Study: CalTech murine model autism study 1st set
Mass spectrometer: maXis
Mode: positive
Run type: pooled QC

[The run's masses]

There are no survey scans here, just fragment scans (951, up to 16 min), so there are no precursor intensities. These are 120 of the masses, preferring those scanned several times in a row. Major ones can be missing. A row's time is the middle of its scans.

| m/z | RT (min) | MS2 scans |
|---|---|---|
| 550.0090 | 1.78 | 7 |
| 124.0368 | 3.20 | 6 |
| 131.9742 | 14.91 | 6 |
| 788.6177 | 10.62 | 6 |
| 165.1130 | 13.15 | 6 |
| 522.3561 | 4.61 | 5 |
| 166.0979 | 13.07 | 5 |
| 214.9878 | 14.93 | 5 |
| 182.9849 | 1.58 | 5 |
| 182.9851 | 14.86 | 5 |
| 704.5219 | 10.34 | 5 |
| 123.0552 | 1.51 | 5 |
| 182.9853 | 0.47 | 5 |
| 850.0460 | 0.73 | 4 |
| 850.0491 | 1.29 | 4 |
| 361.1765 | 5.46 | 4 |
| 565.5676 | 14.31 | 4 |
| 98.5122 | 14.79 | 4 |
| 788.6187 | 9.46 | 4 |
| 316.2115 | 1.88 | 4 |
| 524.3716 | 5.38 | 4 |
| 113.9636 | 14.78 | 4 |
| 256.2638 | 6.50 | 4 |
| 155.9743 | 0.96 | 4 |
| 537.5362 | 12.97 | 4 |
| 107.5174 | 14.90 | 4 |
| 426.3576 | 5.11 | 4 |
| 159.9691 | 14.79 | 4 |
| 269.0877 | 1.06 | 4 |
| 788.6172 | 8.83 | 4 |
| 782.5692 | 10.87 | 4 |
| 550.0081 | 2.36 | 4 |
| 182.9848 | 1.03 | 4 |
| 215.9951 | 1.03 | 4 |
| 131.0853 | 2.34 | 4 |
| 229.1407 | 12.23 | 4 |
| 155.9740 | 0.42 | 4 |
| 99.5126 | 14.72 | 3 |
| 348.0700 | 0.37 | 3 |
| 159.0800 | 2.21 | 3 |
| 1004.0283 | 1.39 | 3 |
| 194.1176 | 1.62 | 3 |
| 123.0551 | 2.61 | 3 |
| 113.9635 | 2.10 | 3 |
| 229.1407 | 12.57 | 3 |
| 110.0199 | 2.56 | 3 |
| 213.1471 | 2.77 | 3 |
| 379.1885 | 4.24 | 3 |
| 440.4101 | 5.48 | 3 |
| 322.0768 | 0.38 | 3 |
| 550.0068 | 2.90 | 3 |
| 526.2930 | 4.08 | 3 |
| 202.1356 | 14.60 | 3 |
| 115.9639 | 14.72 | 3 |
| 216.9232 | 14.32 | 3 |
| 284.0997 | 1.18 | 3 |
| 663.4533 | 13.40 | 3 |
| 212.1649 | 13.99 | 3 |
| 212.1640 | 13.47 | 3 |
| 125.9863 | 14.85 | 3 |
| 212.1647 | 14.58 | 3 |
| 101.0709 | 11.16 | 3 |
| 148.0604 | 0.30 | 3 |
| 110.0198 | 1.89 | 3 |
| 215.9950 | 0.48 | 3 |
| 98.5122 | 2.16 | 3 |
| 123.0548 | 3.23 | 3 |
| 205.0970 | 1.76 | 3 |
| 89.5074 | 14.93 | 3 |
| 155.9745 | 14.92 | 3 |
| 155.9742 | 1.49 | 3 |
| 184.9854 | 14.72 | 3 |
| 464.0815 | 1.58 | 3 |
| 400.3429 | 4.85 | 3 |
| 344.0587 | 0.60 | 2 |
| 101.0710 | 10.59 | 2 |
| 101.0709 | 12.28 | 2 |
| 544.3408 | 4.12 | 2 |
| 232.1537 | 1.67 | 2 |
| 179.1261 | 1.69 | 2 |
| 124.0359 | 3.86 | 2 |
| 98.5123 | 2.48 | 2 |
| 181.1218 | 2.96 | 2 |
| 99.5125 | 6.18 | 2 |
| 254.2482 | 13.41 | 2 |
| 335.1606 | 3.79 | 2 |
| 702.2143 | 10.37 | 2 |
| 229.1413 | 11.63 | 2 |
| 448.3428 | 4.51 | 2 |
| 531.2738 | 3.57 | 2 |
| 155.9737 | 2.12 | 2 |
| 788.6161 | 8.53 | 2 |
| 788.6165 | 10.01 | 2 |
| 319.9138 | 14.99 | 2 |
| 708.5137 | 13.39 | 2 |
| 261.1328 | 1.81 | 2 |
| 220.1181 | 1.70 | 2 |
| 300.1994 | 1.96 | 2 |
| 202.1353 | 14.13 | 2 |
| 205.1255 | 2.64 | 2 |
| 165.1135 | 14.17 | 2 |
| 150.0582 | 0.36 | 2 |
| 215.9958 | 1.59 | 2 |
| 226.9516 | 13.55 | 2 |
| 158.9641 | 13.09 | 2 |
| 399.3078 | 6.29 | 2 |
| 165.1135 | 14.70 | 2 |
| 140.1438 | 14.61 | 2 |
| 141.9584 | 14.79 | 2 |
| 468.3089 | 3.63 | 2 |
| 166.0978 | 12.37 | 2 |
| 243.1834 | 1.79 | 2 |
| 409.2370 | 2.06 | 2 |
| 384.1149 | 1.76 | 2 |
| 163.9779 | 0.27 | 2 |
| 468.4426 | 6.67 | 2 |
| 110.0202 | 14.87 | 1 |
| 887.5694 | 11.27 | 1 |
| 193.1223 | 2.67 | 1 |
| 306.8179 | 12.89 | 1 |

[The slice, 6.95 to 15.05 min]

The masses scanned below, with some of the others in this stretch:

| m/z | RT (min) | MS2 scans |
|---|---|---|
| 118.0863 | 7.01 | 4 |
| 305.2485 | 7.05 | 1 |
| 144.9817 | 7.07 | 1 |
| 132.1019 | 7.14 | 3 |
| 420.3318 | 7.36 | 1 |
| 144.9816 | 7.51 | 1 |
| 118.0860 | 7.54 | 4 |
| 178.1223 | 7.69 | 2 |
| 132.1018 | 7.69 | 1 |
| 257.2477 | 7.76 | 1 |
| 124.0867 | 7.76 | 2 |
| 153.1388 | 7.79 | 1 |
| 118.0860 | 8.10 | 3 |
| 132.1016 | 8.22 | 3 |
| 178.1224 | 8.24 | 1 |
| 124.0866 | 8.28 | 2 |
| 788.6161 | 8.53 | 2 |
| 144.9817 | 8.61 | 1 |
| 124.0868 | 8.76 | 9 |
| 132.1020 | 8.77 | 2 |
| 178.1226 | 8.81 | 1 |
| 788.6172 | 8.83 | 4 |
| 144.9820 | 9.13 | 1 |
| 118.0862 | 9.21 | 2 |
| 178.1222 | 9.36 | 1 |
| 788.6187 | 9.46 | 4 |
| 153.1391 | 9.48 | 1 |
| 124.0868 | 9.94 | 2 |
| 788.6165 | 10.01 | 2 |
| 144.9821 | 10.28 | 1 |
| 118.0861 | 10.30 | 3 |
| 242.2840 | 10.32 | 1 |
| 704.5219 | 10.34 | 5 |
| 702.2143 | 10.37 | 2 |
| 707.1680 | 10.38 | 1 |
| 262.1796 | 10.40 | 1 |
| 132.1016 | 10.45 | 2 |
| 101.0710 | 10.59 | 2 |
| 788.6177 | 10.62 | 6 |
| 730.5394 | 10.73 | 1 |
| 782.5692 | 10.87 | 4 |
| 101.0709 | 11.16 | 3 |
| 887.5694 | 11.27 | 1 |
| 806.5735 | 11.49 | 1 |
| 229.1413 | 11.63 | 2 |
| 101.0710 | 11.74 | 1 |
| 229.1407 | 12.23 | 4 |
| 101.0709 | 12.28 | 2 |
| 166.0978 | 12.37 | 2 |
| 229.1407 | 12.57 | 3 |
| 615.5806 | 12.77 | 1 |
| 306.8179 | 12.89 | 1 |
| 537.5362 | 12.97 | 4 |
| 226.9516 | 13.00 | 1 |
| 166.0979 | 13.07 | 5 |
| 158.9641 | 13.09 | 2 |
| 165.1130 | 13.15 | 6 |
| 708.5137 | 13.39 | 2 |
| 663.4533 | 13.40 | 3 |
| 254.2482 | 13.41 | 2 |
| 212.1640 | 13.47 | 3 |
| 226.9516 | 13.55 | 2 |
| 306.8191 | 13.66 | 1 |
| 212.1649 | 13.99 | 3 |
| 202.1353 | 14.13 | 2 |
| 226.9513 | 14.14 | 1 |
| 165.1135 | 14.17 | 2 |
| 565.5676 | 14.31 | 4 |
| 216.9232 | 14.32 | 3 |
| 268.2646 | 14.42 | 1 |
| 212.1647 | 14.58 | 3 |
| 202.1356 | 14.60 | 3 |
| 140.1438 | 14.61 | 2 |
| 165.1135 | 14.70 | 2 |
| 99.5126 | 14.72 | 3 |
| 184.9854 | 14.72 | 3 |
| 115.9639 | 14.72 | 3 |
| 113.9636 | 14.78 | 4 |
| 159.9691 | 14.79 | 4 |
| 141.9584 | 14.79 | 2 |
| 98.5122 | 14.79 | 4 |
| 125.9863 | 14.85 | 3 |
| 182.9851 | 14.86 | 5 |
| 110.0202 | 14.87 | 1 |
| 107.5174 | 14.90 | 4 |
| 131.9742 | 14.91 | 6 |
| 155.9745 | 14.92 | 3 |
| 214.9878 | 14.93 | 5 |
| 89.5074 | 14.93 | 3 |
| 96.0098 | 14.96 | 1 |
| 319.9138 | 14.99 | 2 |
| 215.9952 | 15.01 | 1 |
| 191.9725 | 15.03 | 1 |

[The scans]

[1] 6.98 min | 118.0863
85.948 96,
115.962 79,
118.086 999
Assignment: The ion is C5H12NO2+.

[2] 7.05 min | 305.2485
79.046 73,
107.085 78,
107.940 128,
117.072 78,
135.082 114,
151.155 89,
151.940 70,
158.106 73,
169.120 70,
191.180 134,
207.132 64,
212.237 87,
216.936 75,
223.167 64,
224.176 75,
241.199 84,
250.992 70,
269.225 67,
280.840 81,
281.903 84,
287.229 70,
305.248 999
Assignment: Ion formula probably C20H33O2+.

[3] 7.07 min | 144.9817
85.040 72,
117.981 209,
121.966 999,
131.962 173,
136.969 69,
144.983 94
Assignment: Reads as inorganic or metal-containing ion. Estimated probability 0.80.

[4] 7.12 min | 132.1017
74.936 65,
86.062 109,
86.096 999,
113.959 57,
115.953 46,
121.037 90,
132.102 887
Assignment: [M+H]+ of C6H13NO2; a weak lead is Leucine, CC(C)CC(N)C(=O)O or something close to it. This scan alone may not settle the call. Estimated probability 0.56.
Annotated peaks: 86.096 = C5H12N+ (loss of CH2O2); 132.102 = C6H14NO2+ precursor

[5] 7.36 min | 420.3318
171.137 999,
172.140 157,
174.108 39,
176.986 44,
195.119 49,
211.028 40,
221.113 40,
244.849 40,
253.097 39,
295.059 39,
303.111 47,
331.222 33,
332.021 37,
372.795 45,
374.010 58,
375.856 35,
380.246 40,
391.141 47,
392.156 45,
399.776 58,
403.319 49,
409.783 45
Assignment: Ion formula probably C22H46NO6+. This scan alone may not settle the call. Estimated probability 0.78.
Annotated peaks: 171.137 = C10H19O2+

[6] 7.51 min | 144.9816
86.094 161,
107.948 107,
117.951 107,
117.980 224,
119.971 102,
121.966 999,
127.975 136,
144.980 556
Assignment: Reads as inorganic or metal-containing ion. Estimated probability 0.80.

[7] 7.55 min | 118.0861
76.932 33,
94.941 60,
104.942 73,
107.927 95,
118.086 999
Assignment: The ion is C5H12NO2+.

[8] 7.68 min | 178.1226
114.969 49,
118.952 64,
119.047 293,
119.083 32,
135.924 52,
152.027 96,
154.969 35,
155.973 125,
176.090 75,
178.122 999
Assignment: The ion is C11H16NO+. This scan alone may not settle the call.

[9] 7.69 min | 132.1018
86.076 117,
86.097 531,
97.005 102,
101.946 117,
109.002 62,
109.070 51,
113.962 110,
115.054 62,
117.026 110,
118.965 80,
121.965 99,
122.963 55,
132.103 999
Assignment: Precursor loses CH2O2 to 86.097.

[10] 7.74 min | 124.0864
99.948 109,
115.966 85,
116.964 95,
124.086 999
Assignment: Ion formula probably C6H10N3+.

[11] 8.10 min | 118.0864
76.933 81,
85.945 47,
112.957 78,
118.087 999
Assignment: The ion is C5H12NO2+.

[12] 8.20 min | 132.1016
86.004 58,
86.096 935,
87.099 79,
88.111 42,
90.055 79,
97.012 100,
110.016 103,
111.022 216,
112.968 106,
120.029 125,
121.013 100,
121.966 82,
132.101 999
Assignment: [M+H]+ of C6H13NO2; a weak lead is Leucine, CC(C)CC(N)C(=O)O or something close to it. This scan alone may not settle the call. Estimated probability 0.58.
Annotated peaks: 86.096 = C5H12N+ (loss of CH2O2); 88.111 = C5H14N+ (loss of CO2); 90.055 = C3H8NO2+ (loss of C3H6); 132.101 = C6H14NO2+ precursor

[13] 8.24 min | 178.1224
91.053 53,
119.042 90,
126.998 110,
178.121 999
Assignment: Ion formula probably C11H16NO+.

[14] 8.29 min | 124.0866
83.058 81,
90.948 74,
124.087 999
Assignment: The ion is C6H10N3+. This scan alone may not settle the call.

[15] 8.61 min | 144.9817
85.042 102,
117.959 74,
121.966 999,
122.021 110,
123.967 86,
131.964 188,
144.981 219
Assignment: Reads as inorganic or metal-containing ion. Estimated probability 0.80.

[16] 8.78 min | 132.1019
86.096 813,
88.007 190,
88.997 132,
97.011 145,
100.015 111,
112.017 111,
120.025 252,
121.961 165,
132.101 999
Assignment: Likely formula C6H13NO2 ([M+H]+, ion C6H14NO2+).

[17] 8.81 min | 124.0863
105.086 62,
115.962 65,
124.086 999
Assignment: The ion is C6H10N3+. This scan alone may not settle the call.

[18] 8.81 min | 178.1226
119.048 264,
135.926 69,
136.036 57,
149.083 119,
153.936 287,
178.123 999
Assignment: Likely formula C11H15NO ([M+H]+, ion C11H16NO+).

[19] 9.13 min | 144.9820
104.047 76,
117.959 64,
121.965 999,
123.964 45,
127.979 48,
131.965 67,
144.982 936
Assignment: Reads as inorganic or metal-containing ion. Estimated probability 0.80.

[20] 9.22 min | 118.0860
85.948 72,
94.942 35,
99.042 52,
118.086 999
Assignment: The ion is C5H12NO2+.

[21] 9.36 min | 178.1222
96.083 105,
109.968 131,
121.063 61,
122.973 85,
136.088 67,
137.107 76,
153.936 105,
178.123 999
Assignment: Ion formula probably C11H16NO+.

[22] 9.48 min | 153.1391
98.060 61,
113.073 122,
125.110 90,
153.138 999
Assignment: Ion formula probably C9H17N2+.

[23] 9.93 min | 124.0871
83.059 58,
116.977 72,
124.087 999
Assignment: Ion formula probably C6H10N3+.

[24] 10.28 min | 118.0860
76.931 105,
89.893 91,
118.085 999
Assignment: The ion is C5H12NO2+. This scan alone may not settle the call.

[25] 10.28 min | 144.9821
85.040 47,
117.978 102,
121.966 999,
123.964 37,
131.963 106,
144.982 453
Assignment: Reads as inorganic or metal-containing ion. Estimated probability 0.80.

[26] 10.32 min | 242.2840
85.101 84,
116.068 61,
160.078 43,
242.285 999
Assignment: The ion is C16H36N+.

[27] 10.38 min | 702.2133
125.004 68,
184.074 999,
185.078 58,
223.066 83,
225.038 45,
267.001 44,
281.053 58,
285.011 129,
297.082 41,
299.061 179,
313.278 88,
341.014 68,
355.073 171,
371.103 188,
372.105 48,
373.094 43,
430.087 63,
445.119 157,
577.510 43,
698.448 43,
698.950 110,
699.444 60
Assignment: Reads as siloxane background ion. This scan alone may not settle the call. Estimated probability 0.93.

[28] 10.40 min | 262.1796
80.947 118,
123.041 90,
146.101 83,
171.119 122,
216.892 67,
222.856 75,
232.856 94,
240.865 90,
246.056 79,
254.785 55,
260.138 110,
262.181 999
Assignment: Ion formula probably C16H24NO2+. This scan alone may not settle the call.

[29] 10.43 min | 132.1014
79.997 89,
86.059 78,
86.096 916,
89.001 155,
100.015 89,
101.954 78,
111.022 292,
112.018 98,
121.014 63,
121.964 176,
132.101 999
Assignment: [M+H]+ of C6H13NO2; a weak lead is Leucine, CC(C)CC(N)C(=O)O or something close to it. This scan alone may not settle the call. Estimated probability 0.67.
Annotated peaks: 86.059 = C4H8NO+ (loss of C2H6O); 86.096 = C5H12N+ (loss of CH2O2); 132.101 = C6H14NO2+ precursor

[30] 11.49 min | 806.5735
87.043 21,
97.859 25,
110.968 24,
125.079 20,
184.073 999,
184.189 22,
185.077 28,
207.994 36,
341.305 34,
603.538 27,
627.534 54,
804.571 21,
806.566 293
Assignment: Likely formula C46H80NO8P ([M+H]+, ion C46H81NO8P+). Estimated probability 0.76.
Annotated peaks: 184.073 = C5H15NO4P+; 627.534 = C41H71O4+; 806.566 = C46H81NO8P+ precursor

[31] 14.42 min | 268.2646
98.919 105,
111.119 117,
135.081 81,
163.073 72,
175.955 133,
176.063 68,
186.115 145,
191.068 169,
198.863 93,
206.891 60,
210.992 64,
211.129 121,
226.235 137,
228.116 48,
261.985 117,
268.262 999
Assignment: Ion formula probably C17H34NO+. This scan alone may not settle the call.

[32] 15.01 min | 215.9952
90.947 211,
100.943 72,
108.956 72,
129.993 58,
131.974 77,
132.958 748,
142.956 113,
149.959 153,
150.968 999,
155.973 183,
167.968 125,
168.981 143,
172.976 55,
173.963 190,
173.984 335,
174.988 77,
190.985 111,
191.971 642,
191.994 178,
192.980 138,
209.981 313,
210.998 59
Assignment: Reads as inorganic or metal-containing ion. Estimated probability 0.80.

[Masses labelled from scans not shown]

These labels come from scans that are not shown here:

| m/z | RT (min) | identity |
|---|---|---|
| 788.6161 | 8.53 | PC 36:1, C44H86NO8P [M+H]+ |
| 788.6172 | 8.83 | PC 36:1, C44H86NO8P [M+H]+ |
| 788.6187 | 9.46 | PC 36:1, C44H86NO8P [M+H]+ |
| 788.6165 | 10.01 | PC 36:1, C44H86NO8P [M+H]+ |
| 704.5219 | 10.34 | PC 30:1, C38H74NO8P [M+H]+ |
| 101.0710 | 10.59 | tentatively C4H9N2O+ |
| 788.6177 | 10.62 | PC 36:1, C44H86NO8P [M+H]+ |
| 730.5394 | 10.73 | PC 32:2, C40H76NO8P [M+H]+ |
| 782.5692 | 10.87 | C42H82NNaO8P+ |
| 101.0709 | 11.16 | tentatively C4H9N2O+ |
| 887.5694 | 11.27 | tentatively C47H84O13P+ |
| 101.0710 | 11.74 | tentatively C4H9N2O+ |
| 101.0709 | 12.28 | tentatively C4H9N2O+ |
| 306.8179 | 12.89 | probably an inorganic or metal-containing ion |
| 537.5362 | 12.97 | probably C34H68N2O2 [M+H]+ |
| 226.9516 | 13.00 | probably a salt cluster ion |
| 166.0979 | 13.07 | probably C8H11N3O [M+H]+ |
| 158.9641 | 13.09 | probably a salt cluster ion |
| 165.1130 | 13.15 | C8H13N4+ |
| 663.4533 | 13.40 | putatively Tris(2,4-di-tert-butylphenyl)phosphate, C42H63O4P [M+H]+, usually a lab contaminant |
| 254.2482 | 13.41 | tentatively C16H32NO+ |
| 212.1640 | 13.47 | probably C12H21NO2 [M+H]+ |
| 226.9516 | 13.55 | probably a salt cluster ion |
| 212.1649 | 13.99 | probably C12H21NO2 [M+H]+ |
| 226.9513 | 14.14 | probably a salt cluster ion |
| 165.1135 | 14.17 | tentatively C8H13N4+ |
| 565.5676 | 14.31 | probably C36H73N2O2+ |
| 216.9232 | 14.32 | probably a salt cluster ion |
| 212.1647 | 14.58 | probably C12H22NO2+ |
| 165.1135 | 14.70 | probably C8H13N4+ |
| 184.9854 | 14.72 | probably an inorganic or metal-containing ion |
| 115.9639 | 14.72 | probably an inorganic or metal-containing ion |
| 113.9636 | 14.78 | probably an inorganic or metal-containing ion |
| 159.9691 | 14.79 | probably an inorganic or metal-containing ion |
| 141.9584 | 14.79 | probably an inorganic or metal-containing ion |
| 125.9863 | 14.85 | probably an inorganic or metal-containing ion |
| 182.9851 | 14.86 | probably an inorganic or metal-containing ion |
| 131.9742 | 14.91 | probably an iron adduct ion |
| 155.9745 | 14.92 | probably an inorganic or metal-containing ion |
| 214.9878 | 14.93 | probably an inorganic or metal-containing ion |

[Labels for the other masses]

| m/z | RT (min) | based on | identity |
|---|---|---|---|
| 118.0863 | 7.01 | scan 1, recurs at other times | probably C5H12NO2+ (perhaps background, or a peak's tail) |
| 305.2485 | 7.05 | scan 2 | tentatively C20H33O2+ |
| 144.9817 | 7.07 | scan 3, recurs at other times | probably an inorganic or metal-containing ion (perhaps background, or a peak's tail) |
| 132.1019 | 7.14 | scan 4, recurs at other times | tentatively Leucine or an isomer, C6H13NO2 [M+H]+ (perhaps background, or a peak's tail) |
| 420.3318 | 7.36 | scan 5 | tentatively C22H46NO6+ |
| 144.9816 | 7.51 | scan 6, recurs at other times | probably an inorganic or metal-containing ion (perhaps background, or a peak's tail) |
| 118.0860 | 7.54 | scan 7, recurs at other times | probably C5H12NO2+ (perhaps background, or a peak's tail) |
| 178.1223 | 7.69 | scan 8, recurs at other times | probably C11H16NO+ (perhaps background, or a peak's tail) |
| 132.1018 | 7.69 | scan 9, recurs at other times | unknown (perhaps background, or a peak's tail) |
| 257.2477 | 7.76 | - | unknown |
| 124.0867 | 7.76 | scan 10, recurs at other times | tentatively C6H10N3+ (perhaps background, or a peak's tail) |
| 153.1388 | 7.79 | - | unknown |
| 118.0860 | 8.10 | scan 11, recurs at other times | probably C5H12NO2+ (perhaps background, or a peak's tail) |
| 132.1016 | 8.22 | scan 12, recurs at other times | tentatively Leucine or an isomer, C6H13NO2 [M+H]+ (perhaps background, or a peak's tail) |
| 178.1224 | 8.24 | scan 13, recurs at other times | tentatively C11H16NO+ (perhaps background, or a peak's tail) |
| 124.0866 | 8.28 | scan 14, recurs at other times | probably C6H10N3+ (perhaps background, or a peak's tail) |
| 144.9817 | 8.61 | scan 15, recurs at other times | probably an inorganic or metal-containing ion (perhaps background, or a peak's tail) |
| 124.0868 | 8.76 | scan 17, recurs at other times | probably C6H10N3+ (perhaps background, or a peak's tail) |
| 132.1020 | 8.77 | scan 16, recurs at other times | probably C6H13NO2 [M+H]+ (perhaps background, or a peak's tail) |
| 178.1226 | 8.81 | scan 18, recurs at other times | probably C11H15NO [M+H]+ (perhaps background, or a peak's tail) |
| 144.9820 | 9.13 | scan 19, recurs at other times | probably an inorganic or metal-containing ion (perhaps background, or a peak's tail) |
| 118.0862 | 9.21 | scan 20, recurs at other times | probably C5H12NO2+ (perhaps background, or a peak's tail) |
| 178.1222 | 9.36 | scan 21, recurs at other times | tentatively C11H16NO+ (perhaps background, or a peak's tail) |
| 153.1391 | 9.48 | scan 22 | tentatively C9H17N2+ |
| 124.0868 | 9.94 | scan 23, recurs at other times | tentatively C6H10N3+ (perhaps background, or a peak's tail) |
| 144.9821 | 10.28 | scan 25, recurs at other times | probably an inorganic or metal-containing ion (perhaps background, or a peak's tail) |
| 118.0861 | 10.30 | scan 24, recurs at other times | probably C5H12NO2+ (perhaps background, or a peak's tail) |
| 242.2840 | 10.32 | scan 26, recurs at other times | probably C16H36N+ (perhaps background, or a peak's tail) |
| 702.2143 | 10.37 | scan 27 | probably a siloxane background ion |
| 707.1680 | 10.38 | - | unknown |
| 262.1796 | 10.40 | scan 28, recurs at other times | tentatively C16H24NO2+ (perhaps background, or a peak's tail) |
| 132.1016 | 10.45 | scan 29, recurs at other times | tentatively Leucine or an isomer, C6H13NO2 [M+H]+ (perhaps background, or a peak's tail) |
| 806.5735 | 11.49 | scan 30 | probably C46H80NO8P [M+H]+ |
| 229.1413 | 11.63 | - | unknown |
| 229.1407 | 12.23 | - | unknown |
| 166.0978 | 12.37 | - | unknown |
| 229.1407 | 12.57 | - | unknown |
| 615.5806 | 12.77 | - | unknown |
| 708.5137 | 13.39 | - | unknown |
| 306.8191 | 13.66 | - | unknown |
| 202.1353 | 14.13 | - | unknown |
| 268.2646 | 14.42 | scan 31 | tentatively C17H34NO+ |
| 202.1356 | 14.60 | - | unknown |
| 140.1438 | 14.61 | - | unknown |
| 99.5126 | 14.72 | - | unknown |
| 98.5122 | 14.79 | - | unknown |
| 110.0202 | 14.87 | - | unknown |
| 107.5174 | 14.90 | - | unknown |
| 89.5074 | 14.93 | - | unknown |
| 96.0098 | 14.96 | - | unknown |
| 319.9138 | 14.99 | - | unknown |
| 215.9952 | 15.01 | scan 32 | probably an inorganic or metal-containing ion |
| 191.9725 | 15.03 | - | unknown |